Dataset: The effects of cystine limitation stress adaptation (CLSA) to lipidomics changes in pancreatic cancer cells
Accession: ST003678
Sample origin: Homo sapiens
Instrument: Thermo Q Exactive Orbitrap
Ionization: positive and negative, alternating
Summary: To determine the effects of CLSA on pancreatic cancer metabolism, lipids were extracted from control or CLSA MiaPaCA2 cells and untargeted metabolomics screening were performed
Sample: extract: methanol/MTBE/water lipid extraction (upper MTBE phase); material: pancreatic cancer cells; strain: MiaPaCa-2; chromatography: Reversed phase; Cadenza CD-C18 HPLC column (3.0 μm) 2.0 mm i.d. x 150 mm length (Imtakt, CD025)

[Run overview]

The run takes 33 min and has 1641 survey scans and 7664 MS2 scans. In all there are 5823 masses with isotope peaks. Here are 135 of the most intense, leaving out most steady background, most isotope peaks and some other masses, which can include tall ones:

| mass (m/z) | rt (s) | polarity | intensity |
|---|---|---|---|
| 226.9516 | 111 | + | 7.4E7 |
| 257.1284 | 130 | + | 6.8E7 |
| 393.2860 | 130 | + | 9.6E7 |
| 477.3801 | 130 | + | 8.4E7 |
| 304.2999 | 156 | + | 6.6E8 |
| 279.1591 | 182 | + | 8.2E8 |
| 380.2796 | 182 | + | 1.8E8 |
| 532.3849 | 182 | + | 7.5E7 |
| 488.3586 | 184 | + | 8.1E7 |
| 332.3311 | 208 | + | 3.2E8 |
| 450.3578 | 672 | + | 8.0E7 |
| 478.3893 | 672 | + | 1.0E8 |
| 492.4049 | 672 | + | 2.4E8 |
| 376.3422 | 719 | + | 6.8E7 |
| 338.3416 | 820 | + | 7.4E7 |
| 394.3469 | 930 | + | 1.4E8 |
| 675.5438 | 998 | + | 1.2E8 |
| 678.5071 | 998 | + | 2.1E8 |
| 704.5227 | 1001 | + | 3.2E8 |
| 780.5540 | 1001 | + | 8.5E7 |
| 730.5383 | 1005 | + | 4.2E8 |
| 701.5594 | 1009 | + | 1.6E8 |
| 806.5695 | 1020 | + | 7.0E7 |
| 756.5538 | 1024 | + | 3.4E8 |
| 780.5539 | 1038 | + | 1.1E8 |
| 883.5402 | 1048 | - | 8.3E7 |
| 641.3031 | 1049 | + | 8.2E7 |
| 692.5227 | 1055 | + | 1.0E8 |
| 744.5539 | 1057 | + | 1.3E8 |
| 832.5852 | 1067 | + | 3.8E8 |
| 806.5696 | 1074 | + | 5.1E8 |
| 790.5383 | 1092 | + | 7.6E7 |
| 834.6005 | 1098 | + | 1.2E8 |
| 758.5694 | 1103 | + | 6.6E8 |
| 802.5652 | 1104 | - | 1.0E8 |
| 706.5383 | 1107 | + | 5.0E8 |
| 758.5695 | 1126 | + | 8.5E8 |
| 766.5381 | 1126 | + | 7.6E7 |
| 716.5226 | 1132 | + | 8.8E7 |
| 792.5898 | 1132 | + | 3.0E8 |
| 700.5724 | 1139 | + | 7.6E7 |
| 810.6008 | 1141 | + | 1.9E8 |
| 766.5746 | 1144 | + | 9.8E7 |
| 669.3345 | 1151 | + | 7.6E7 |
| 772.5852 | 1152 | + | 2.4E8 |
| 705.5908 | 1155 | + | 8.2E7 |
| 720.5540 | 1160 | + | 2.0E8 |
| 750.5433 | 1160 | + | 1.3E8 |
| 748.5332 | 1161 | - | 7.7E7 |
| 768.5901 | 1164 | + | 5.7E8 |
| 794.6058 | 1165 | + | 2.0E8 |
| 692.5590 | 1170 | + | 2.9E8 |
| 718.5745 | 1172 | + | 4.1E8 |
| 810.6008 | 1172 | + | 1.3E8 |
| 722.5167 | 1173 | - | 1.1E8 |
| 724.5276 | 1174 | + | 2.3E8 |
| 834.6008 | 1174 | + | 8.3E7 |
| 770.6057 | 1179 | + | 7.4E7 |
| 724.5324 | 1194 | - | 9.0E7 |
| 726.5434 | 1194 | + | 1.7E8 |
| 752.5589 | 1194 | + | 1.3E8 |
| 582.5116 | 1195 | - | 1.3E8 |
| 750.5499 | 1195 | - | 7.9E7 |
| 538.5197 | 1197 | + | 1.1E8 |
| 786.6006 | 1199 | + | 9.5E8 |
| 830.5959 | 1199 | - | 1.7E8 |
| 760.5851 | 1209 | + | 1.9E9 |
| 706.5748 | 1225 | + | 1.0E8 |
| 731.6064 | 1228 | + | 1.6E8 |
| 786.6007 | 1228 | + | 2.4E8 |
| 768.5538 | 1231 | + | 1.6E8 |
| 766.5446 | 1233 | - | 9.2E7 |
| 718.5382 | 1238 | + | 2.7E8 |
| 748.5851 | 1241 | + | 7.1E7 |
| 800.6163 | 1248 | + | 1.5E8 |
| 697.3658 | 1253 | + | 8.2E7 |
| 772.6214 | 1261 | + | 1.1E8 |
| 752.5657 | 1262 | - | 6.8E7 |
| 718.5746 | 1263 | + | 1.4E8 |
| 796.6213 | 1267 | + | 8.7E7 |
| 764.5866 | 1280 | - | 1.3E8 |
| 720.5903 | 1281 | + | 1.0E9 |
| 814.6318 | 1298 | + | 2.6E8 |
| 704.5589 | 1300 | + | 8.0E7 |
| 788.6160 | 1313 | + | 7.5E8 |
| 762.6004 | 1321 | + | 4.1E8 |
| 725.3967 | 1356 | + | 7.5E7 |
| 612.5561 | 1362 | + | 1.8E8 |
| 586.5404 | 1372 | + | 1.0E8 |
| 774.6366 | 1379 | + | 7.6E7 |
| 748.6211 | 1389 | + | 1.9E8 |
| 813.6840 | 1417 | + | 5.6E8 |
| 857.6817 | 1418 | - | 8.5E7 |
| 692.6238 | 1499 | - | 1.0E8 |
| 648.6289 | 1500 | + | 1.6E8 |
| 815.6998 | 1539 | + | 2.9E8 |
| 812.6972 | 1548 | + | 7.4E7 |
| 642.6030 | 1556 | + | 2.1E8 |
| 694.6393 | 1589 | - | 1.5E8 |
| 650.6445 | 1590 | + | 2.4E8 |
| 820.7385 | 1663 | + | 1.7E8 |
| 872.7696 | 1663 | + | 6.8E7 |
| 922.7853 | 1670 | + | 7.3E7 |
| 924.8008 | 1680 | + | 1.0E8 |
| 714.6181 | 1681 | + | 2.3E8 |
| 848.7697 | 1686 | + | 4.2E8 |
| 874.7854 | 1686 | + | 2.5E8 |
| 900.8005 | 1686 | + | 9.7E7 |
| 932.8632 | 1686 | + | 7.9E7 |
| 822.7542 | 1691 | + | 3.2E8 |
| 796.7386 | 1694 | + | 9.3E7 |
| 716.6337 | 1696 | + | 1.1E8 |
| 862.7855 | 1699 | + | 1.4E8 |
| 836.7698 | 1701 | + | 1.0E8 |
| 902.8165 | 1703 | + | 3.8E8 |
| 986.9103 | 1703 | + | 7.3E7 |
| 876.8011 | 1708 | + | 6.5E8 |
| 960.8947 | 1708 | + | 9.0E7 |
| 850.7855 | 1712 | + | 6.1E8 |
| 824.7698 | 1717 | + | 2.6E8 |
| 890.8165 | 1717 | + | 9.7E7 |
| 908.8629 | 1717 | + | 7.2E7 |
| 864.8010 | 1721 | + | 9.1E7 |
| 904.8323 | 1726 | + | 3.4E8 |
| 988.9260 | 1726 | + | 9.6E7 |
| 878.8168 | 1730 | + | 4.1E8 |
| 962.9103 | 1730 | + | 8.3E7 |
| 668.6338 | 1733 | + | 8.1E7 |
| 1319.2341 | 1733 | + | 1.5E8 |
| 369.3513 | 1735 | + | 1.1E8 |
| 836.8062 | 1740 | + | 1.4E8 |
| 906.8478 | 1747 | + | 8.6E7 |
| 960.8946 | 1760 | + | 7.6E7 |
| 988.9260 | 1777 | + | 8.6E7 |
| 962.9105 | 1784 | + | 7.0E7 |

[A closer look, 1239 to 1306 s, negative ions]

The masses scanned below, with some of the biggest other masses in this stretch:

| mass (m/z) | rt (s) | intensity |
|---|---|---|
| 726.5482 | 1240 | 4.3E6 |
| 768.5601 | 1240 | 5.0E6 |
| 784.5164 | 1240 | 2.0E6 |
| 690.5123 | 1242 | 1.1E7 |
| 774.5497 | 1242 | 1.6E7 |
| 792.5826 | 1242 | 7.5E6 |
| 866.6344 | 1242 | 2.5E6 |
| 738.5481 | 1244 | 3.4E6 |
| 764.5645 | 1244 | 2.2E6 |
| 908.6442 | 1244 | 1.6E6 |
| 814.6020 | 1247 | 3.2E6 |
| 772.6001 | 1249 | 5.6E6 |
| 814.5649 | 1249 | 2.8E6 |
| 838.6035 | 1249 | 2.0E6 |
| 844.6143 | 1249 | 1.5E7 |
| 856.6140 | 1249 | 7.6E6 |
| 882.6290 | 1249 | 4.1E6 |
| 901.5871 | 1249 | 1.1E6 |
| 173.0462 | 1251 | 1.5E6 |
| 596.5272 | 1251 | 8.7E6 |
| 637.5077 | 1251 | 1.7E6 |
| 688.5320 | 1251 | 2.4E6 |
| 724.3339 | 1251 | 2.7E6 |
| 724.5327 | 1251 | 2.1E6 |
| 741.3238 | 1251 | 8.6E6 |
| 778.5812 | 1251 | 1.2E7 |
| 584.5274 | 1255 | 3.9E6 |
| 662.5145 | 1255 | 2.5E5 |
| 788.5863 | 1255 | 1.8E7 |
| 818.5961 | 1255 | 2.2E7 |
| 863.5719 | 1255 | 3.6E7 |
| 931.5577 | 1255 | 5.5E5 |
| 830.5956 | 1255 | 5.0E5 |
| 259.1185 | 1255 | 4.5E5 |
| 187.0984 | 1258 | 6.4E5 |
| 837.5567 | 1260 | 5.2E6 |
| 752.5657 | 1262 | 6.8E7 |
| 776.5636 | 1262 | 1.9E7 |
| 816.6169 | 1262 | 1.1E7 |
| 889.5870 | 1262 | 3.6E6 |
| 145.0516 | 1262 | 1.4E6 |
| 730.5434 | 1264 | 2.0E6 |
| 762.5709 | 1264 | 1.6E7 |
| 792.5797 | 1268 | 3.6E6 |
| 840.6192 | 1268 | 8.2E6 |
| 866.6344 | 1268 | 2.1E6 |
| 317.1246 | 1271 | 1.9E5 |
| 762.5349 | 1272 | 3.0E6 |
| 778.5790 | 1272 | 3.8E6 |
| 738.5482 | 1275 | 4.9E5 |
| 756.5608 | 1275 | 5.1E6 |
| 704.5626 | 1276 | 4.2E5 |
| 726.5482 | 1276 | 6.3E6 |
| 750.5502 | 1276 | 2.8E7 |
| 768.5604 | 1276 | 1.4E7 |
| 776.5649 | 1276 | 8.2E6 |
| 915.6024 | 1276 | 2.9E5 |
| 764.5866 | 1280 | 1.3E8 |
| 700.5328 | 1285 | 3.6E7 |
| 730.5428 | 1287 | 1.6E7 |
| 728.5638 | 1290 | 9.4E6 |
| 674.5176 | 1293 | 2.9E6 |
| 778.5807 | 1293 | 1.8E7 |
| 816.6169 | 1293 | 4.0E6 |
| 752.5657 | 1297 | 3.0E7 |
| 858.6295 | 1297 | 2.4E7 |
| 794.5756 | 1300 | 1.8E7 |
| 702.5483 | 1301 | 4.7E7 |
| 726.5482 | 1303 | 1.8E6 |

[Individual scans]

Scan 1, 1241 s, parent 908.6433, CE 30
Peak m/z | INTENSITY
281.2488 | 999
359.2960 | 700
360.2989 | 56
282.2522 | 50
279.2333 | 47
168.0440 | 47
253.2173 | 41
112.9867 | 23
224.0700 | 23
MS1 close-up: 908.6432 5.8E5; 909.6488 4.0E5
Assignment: C51H91NO10P-; most likely C50H90NO8P as [M+HCOO]-. No structure assigned. Confidence 0.88. Class: Glycerophospholipids.
Fragment ions: m/z 359.2960 C24H39O2- | m/z 281.2488 C18H33O2- | m/z 279.2333 C18H31O2- | m/z 253.2173 C16H29O2- | m/z 168.0440 C4H11NO4P-

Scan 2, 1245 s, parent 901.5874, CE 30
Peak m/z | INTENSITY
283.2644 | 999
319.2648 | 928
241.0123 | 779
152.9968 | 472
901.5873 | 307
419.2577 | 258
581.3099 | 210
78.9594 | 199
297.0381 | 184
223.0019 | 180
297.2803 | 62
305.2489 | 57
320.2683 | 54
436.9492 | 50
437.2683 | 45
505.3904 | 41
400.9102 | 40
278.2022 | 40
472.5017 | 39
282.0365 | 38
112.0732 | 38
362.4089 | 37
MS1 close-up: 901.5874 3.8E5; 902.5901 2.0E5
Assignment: C48H86O13P-; most likely C48H87O13P as [M-H]-. No structure assigned. Confidence 0.98. Class: Glycerophospholipids.
Fragment ions: m/z 901.5873 C48H86O13P- (precursor) | m/z 581.3099 C27H50O11P- | m/z 505.3904 C31H53O5- | m/z 319.2648 C21H35O2- | m/z 305.2489 C20H33O2- | m/z 297.2803 C19H37O2- | m/z 297.0381 C9H14O9P- | m/z 283.2644 C18H35O2- | m/z 241.0123 C6H10O8P- | m/z 223.0019 C6H8O7P- | m/z 152.9968 C3H6O5P- | m/z 78.9594 O3P-

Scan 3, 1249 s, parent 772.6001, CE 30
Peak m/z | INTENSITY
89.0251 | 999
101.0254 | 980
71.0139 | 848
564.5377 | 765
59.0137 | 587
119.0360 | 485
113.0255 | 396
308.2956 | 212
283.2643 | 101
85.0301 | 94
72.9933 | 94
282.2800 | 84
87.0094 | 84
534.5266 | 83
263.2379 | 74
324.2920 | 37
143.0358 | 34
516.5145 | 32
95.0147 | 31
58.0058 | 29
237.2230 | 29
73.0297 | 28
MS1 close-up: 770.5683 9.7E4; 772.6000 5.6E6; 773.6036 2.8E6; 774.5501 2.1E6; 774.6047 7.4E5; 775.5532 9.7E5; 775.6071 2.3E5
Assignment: Small ions: 89.0251 C3H5O3-, 87.0094 C3H3O3-, 85.0301 C4H5O2-, 72.9933 C2HO3-, 71.0139 C3H3O2-, 59.0137 C2H3O2-. Possible markers: 89.0251 (lactate). No formula scored well. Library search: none.

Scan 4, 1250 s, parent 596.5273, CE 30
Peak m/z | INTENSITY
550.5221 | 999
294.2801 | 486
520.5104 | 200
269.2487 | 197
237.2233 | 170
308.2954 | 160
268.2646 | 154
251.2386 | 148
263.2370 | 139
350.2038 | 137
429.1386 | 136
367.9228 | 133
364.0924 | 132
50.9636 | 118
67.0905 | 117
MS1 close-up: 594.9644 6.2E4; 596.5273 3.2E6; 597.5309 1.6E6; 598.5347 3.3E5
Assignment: Ion formula C36H70NO5-; adduct and structure open. Confidence 1.00. Class: Sphingolipids.
Fragment ions: m/z 550.5221 C35H68NO3- | m/z 520.5104 C34H66NO2- | m/z 308.2954 C20H38NO- | m/z 294.2801 C19H36NO- | m/z 269.2487 C17H33O2- | m/z 268.2646 C17H34NO- | m/z 263.2370 C18H31O- | m/z 251.2386 C17H31O- | m/z 237.2233 C16H29O-

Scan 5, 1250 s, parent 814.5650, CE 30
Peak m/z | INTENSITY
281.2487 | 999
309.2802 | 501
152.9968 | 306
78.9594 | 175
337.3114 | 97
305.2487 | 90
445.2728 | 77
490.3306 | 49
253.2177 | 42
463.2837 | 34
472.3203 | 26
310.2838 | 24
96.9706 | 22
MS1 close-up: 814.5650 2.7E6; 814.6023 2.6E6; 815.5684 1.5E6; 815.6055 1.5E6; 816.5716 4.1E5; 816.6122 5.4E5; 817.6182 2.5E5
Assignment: Ion formula C44H81NO10P-; adduct and structure open. Confidence 0.99. Class: Glycerophospholipids.
Fragment ions: m/z 490.3306 C25H49NO6P- | m/z 445.2728 C23H42O6P- | m/z 337.3114 C22H41O2- | m/z 309.2802 C20H37O2- | m/z 305.2487 C20H33O2- | m/z 281.2487 C18H33O2- | m/z 253.2177 C16H29O2- | m/z 152.9968 C3H6O5P- | m/z 78.9594 O3P-

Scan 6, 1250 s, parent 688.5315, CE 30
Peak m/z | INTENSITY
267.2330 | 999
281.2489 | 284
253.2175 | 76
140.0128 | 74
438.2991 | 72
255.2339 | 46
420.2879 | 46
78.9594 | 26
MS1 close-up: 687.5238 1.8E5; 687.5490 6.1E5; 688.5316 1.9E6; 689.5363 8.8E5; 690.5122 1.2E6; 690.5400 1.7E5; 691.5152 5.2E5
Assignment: Candidate ion formulas, none certain: C38H75NO7P-, score 0.66. Under C38H75NO7P-: fragment formulas: 438.2991 C21H45NO6P-, 420.2879 C21H43NO5P-, 281.2489 C18H33O2-, 267.2330 C17H31O2-, 255.2339 C16H31O2-, 253.2175 C16H29O2-, 140.0128 C2H7NO4P-. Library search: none. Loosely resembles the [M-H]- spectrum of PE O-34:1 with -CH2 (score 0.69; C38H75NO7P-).

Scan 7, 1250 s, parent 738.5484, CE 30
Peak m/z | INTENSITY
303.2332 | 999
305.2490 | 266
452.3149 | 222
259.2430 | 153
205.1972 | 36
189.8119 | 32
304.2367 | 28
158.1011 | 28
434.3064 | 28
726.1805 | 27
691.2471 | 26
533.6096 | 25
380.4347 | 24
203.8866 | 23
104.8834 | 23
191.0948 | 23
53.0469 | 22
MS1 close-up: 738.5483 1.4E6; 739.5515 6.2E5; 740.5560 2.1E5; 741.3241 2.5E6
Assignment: No formula scored well. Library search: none. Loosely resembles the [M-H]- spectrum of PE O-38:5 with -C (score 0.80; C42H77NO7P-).

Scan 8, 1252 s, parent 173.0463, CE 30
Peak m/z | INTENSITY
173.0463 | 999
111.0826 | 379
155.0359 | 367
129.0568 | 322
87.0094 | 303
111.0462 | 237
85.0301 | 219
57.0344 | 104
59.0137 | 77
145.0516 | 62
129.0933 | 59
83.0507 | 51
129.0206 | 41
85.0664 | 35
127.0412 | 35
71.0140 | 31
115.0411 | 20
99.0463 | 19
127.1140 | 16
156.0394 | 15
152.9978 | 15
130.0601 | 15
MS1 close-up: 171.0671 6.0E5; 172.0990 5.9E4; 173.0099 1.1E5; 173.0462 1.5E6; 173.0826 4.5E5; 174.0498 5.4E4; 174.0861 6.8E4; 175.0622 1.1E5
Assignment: Ion formula C7H9O5-; adduct and structure open. Confidence 0.91.
Fragment ions: m/z 173.0463 C7H9O5- (precursor) | m/z 155.0359 C7H7O4- | m/z 145.0516 C6H9O4- | m/z 129.0568 C6H9O3- | m/z 115.0411 C5H7O3- | m/z 111.0462 C6H7O2- | m/z 87.0094 C3H3O3- | m/z 85.0664 C5H9O- | m/z 85.0301 C4H5O2- | m/z 83.0507 C5H7O- | m/z 71.0140 C3H3O2- | m/z 59.0137 C2H3O2- | m/z 57.0344 C3H5O-

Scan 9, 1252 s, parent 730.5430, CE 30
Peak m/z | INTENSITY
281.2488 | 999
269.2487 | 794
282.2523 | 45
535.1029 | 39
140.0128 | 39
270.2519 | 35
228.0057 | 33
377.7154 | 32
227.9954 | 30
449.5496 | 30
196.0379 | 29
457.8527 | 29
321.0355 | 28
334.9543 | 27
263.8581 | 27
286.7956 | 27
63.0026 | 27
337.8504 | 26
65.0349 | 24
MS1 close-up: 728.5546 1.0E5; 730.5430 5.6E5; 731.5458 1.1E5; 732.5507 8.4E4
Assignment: [M-H]- of PE 17:0_18:1, C40H78NO8P (rule-based lipid annotation). Double-bond positions are not determined.
Fragment ions: m/z 281.2488 C18H33O2- | m/z 269.2487 C17H33O2-

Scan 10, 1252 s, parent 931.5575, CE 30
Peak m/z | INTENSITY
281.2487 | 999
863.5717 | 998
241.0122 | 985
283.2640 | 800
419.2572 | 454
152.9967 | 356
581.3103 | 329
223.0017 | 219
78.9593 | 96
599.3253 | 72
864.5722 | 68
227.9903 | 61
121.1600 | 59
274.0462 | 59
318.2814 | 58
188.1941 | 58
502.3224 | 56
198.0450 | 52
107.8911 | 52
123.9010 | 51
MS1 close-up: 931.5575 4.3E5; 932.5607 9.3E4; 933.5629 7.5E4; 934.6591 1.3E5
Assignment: A weak lead: PI 36:1, C45H85O13P, [M-H+HCOONa]-. Another ion of the same compound would help confirm this. Confidence 0.57.
Fragment ions: m/z 283.2640 C18H35O2- | m/z 281.2487 C18H33O2- | m/z 78.9593 O3P-

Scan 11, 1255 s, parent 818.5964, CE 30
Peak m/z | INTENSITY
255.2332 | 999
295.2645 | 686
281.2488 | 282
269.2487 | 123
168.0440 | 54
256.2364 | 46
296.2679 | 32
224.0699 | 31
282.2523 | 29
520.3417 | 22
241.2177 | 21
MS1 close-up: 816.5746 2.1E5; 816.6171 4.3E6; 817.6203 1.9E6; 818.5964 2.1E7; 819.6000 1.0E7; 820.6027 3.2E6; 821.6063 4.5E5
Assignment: A weak lead: PC 35:1, C43H84NO8P, [M+HCOO]-. Confidence 0.55.
Fragment ions: m/z 295.2645 C19H35O2- | m/z 281.2488 C18H33O2- | m/z 269.2487 C17H33O2- | m/z 255.2332 C16H31O2- | m/z 168.0440 C4H11NO4P-

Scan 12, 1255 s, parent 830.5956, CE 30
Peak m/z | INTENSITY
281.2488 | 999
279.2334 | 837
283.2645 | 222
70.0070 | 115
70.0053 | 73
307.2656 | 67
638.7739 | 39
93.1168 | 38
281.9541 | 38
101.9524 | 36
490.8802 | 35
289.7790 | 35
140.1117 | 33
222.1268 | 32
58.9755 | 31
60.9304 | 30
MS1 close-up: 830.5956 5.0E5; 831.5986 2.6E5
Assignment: A weak lead: PC 36:2, C44H84NO8P, [M+HCOO]-. Confidence 0.50.
Fragment ions: m/z 307.2656 C20H35O2- | m/z 283.2645 C18H35O2- | m/z 281.2488 C18H33O2- | m/z 279.2334 C18H31O2-

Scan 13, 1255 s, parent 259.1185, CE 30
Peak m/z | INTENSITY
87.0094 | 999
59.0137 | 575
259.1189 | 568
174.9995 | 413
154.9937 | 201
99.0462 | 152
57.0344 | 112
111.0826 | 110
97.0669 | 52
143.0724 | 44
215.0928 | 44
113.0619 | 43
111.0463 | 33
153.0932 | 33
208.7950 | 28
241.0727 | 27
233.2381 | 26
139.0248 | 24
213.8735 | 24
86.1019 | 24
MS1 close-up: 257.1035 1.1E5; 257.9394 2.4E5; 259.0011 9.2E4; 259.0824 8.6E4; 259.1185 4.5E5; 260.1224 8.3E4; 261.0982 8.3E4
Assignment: Ion formula probably C12H19O6-. Confidence 0.82.
Fragment ions: m/z 259.1189 C12H19O6- (precursor) | m/z 215.0928 C10H15O5- | m/z 143.0724 C7H11O3- | m/z 113.0619 C6H9O2- | m/z 111.0826 C7H11O- | m/z 97.0669 C6H9O- | m/z 87.0094 C3H3O3- | m/z 59.0137 C2H3O2- | m/z 57.0344 C3H5O-

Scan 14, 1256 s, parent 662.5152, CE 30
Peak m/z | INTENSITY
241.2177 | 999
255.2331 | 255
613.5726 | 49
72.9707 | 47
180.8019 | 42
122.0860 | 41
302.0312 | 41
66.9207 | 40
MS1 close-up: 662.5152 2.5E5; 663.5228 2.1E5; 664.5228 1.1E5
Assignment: Candidate ion formulas, none certain: C36H73NO7P-, score 0.39. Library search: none.

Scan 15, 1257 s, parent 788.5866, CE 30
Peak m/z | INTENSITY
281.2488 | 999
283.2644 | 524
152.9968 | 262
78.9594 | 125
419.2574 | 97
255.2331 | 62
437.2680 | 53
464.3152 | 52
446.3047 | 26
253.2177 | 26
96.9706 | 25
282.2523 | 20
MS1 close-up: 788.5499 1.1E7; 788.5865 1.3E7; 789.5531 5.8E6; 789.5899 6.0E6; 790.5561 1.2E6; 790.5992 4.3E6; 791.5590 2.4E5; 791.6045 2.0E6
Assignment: C43H83NO9P-; most likely C43H84NO9P as [M-H]-. No structure assigned. Confidence 0.77. Class: Glycerophospholipids.
Fragment ions: m/z 464.3152 C23H47NO6P- | m/z 437.2680 C21H42O7P- | m/z 419.2574 C21H40O6P- | m/z 283.2644 C18H35O2- | m/z 281.2488 C18H33O2- | m/z 255.2331 C16H31O2- | m/z 152.9968 C3H6O5P- | m/z 78.9594 O3P-

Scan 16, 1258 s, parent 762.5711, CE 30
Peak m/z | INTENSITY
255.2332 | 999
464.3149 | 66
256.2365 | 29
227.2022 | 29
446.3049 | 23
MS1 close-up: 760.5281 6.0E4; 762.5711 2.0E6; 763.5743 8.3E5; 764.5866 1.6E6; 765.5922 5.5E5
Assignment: C41H81NO9P-; most likely C40H80NO7P as [M+HCOO]-. No structure assigned. Confidence 0.83. Class: Glycerophospholipids.
Fragment ions: m/z 464.3149 C23H47NO6P- | m/z 255.2332 C16H31O2-

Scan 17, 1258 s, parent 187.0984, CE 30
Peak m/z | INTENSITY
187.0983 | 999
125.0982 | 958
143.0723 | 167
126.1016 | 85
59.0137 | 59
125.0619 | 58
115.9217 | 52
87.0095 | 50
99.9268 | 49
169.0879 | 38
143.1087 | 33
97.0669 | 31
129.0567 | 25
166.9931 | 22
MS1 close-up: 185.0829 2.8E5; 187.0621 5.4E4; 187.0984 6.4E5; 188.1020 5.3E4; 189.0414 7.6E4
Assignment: Ion formula probably C9H15O4-. The call may need more than this one scan. Confidence 0.71.
Fragment ions: m/z 187.0983 C9H15O4- (precursor) | m/z 143.0723 C7H11O3- | m/z 125.0982 C8H13O- | m/z 125.0619 C7H9O2- | m/z 87.0095 C3H3O3- | m/z 59.0137 C2H3O2-

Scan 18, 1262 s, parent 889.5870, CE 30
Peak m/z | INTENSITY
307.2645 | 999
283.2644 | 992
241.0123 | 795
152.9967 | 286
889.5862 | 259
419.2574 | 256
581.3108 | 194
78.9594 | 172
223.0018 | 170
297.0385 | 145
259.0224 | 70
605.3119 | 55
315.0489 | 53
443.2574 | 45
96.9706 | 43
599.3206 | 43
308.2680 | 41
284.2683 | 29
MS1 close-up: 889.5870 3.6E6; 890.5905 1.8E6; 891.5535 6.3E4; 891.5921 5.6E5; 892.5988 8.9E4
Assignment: C47H86O13P-; most likely C47H87O13P as [M-H]-. No structure assigned. Confidence 1.00. Class: Glycerophospholipids.
Fragment ions: m/z 889.5862 C47H86O13P- (precursor) | m/z 605.3119 C29H50O11P- | m/z 599.3206 C27H52O12P- | m/z 581.3108 C27H50O11P- | m/z 443.2574 C23H40O6P- | m/z 419.2574 C21H40O6P- | m/z 315.0489 C9H16O10P- | m/z 307.2645 C20H35O2- | m/z 297.0385 C9H14O9P- | m/z 283.2644 C18H35O2- | m/z 259.0224 C6H12O9P- | m/z 241.0123 C6H10O8P- | m/z 223.0018 C6H8O7P- | m/z 152.9967 C3H6O5P- | m/z 96.9706 H2O4P- | m/z 78.9594 O3P-

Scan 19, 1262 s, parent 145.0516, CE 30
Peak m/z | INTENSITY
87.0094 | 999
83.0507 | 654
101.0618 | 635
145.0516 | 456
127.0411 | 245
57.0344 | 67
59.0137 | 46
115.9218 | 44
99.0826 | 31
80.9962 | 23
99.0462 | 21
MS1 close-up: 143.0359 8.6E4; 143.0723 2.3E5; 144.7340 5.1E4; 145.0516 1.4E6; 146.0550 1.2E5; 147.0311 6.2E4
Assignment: Ion formula probably C6H9O4-. Confidence 0.90.
Fragment ions: m/z 145.0516 C6H9O4- (precursor) | m/z 127.0411 C6H7O3- | m/z 101.0618 C5H9O2- | m/z 87.0094 C3H3O3- | m/z 83.0507 C5H7O- | m/z 59.0137 C2H3O2- | m/z 57.0344 C3H5O-

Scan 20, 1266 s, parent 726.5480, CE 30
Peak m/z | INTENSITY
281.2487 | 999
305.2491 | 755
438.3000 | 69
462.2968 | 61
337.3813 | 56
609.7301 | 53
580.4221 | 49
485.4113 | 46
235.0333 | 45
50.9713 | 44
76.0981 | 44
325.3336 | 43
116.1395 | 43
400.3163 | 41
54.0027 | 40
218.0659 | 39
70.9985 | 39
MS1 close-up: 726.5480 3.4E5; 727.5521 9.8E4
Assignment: C41H77NO7P-; most likely C41H78NO7P as [M-H]-. No structure assigned. Confidence 0.97. Class: Glycerophospholipids.
Fragment ions: m/z 485.4113 C29H58O3P- | m/z 438.3000 C21H45NO6P- | m/z 305.2491 C20H33O2- | m/z 281.2487 C18H33O2-

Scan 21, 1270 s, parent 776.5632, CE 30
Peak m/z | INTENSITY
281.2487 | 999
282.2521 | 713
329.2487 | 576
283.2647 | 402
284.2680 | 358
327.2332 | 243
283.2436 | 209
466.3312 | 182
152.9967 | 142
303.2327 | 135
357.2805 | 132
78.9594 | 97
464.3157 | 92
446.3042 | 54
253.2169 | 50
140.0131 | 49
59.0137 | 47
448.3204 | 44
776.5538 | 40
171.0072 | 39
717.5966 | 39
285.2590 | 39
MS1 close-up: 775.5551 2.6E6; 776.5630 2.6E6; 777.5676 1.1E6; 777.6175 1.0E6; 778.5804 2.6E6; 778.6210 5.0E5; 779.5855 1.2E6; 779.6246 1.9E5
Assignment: C45H79NO7P-; most likely C45H80NO7P as [M-H]-. No structure assigned. Confidence 0.91. Class: Glycerophospholipids.
Fragment ions: m/z 776.5538 C45H79NO7P- (precursor) | m/z 464.3157 C23H47NO6P- | m/z 448.3204 C23H47NO5P- | m/z 446.3042 C23H45NO5P- | m/z 357.2805 C24H37O2- | m/z 329.2487 C22H33O2- | m/z 327.2332 C22H31O2- | m/z 303.2327 C20H31O2- | m/z 283.2647 C18H35O2- | m/z 283.2436 C21H31- | m/z 281.2487 C18H33O2- | m/z 253.2169 C16H29O2- | m/z 152.9967 C3H6O5P- | m/z 78.9594 O3P- | m/z 59.0137 C2H3O2-

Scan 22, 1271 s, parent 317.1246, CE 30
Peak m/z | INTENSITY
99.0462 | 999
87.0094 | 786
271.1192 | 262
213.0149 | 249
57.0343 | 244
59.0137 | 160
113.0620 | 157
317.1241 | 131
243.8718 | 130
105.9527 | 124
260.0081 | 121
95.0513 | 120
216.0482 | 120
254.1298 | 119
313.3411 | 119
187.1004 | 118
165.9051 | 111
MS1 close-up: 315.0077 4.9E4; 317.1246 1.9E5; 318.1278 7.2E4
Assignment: Losses from the precursor: CH2O2 to 271.1192. Small ions: 87.0094 C3H3O3-, 59.0137 C2H3O2-, 57.0343 C3H5O-. No formula scored well. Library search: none.

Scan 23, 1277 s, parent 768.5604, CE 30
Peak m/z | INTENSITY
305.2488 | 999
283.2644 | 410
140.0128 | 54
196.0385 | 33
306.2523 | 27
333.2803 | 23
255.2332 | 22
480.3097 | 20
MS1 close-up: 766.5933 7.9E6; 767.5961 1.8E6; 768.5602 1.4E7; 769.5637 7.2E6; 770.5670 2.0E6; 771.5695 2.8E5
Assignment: C43H79NO8P-; most likely C43H80NO8P as [M-H]-. No structure assigned. Confidence 0.99. Class: Glycerophospholipids.
Fragment ions: m/z 305.2488 C20H33O2- | m/z 283.2644 C18H35O2- | m/z 140.0128 C2H7NO4P-

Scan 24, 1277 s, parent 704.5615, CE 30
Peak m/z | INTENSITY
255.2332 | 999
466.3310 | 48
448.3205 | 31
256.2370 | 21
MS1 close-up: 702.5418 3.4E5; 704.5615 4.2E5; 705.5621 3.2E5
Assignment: C39H79NO7P-; most likely C39H80NO7P as [M-H]-. No structure assigned. Confidence 0.98. Class: Glycerophospholipids.
Fragment ions: m/z 466.3310 C23H49NO6P- | m/z 255.2332 C16H31O2-

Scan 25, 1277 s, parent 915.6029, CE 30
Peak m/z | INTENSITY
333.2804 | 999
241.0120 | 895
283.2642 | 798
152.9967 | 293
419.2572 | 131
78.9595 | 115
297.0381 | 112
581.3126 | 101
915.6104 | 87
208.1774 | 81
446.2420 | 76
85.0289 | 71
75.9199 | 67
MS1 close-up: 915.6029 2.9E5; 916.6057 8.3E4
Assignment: C49H88O13P-; most likely C49H89O13P as [M-H]-. No structure assigned. Confidence 0.99. Class: Glycerophospholipids.
Fragment ions: m/z 581.3126 C27H50O11P- | m/z 419.2572 C21H40O6P- | m/z 333.2804 C22H37O2- | m/z 297.0381 C9H14O9P- | m/z 283.2642 C18H35O2- | m/z 241.0120 C6H10O8P- | m/z 152.9967 C3H6O5P- | m/z 85.0289 C4H5O2- | m/z 78.9595 O3P-

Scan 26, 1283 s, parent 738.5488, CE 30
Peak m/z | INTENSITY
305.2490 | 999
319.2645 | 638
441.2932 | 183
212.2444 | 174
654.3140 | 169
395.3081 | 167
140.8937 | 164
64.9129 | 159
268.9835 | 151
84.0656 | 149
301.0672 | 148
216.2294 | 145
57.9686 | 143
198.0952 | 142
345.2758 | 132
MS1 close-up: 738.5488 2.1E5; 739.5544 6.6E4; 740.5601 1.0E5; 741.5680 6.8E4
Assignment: Ion formula C42H77NO7P-; adduct and structure open. This scan alone may not settle the call.

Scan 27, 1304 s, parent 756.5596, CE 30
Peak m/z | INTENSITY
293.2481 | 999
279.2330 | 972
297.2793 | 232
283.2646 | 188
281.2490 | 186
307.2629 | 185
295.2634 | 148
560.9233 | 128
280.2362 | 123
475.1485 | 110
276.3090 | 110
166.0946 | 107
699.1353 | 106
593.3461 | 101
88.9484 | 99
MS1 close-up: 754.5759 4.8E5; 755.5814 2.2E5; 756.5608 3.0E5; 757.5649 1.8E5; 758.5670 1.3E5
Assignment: No formula scored well. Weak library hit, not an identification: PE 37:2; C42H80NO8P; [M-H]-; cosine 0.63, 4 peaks.

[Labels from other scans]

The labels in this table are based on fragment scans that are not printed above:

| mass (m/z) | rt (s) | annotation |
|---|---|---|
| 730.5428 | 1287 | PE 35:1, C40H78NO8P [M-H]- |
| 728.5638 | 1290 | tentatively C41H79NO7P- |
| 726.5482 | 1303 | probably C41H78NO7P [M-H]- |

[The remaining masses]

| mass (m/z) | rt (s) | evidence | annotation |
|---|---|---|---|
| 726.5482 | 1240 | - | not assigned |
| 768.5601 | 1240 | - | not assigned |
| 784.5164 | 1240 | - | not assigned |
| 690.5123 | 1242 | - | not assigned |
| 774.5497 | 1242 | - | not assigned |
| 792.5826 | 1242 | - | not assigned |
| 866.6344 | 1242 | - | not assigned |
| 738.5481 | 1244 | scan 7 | not assigned |
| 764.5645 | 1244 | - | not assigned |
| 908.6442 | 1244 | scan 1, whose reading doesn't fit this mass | not assigned |
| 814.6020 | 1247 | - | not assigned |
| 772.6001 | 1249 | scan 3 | not assigned |
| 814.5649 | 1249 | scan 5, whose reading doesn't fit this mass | not assigned |
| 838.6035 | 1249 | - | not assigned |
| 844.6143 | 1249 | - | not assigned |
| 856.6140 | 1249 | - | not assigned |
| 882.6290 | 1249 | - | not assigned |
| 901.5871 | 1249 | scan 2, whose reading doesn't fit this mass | not assigned |
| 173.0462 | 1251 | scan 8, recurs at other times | C7H9O5- (perhaps background, or a peak's tail) |
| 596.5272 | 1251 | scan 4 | C36H70NO5- |
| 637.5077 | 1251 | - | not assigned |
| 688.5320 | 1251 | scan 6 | not assigned |
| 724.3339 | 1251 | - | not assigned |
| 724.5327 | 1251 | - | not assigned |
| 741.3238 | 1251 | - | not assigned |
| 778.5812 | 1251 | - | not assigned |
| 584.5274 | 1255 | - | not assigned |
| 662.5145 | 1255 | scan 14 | not assigned |
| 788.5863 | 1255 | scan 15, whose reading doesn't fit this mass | not assigned |
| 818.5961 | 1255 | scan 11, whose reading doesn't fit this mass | not assigned |
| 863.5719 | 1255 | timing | probably [M-H]- of the molecule that gives 931.5577 (tentatively PI 36:1) |
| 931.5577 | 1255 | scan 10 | tentatively PI 36:1, C45H85O13P [M-H+HCOONa]- |
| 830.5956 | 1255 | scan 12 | tentatively PC 36:2, C44H84NO8P [M+HCOO]- |
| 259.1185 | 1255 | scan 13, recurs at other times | tentatively C12H19O6- (perhaps background, or a peak's tail) |
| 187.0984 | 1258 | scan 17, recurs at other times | tentatively C9H15O4- (perhaps background, or a peak's tail) |
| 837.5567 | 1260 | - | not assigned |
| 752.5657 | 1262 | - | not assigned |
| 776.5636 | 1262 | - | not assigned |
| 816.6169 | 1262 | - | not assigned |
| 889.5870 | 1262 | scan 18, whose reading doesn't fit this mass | not assigned |
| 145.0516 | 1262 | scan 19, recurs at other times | tentatively C6H9O4- (perhaps background, or a peak's tail) |
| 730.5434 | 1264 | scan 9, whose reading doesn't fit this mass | not assigned |
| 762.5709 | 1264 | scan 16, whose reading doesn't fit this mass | not assigned |
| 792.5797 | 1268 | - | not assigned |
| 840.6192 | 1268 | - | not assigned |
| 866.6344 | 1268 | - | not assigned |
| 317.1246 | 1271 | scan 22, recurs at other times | not assigned (perhaps background, or a peak's tail) |
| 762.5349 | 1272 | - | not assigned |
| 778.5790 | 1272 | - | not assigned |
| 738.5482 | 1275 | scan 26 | probably C42H77NO7P- |
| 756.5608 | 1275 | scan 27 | not assigned |
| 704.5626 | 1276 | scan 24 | probably C39H80NO7P [M-H]- |
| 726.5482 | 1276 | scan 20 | probably C41H78NO7P [M-H]- |
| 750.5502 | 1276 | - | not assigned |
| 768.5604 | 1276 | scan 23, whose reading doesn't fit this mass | not assigned |
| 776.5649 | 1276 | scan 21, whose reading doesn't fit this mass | not assigned |
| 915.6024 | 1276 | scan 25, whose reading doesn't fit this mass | not assigned |
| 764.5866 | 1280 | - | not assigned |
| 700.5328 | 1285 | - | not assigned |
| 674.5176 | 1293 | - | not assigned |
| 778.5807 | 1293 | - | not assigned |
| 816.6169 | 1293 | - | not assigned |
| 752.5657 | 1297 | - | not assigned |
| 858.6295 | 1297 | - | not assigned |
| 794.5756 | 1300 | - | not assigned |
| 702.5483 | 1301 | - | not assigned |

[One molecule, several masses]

- At 1255 s, 2 masses probably come from one molecule, tentatively PI 36:1 (C45H85O13P): 931.5577 [M-H+HCOONa]- and 863.5719 [M-H]-.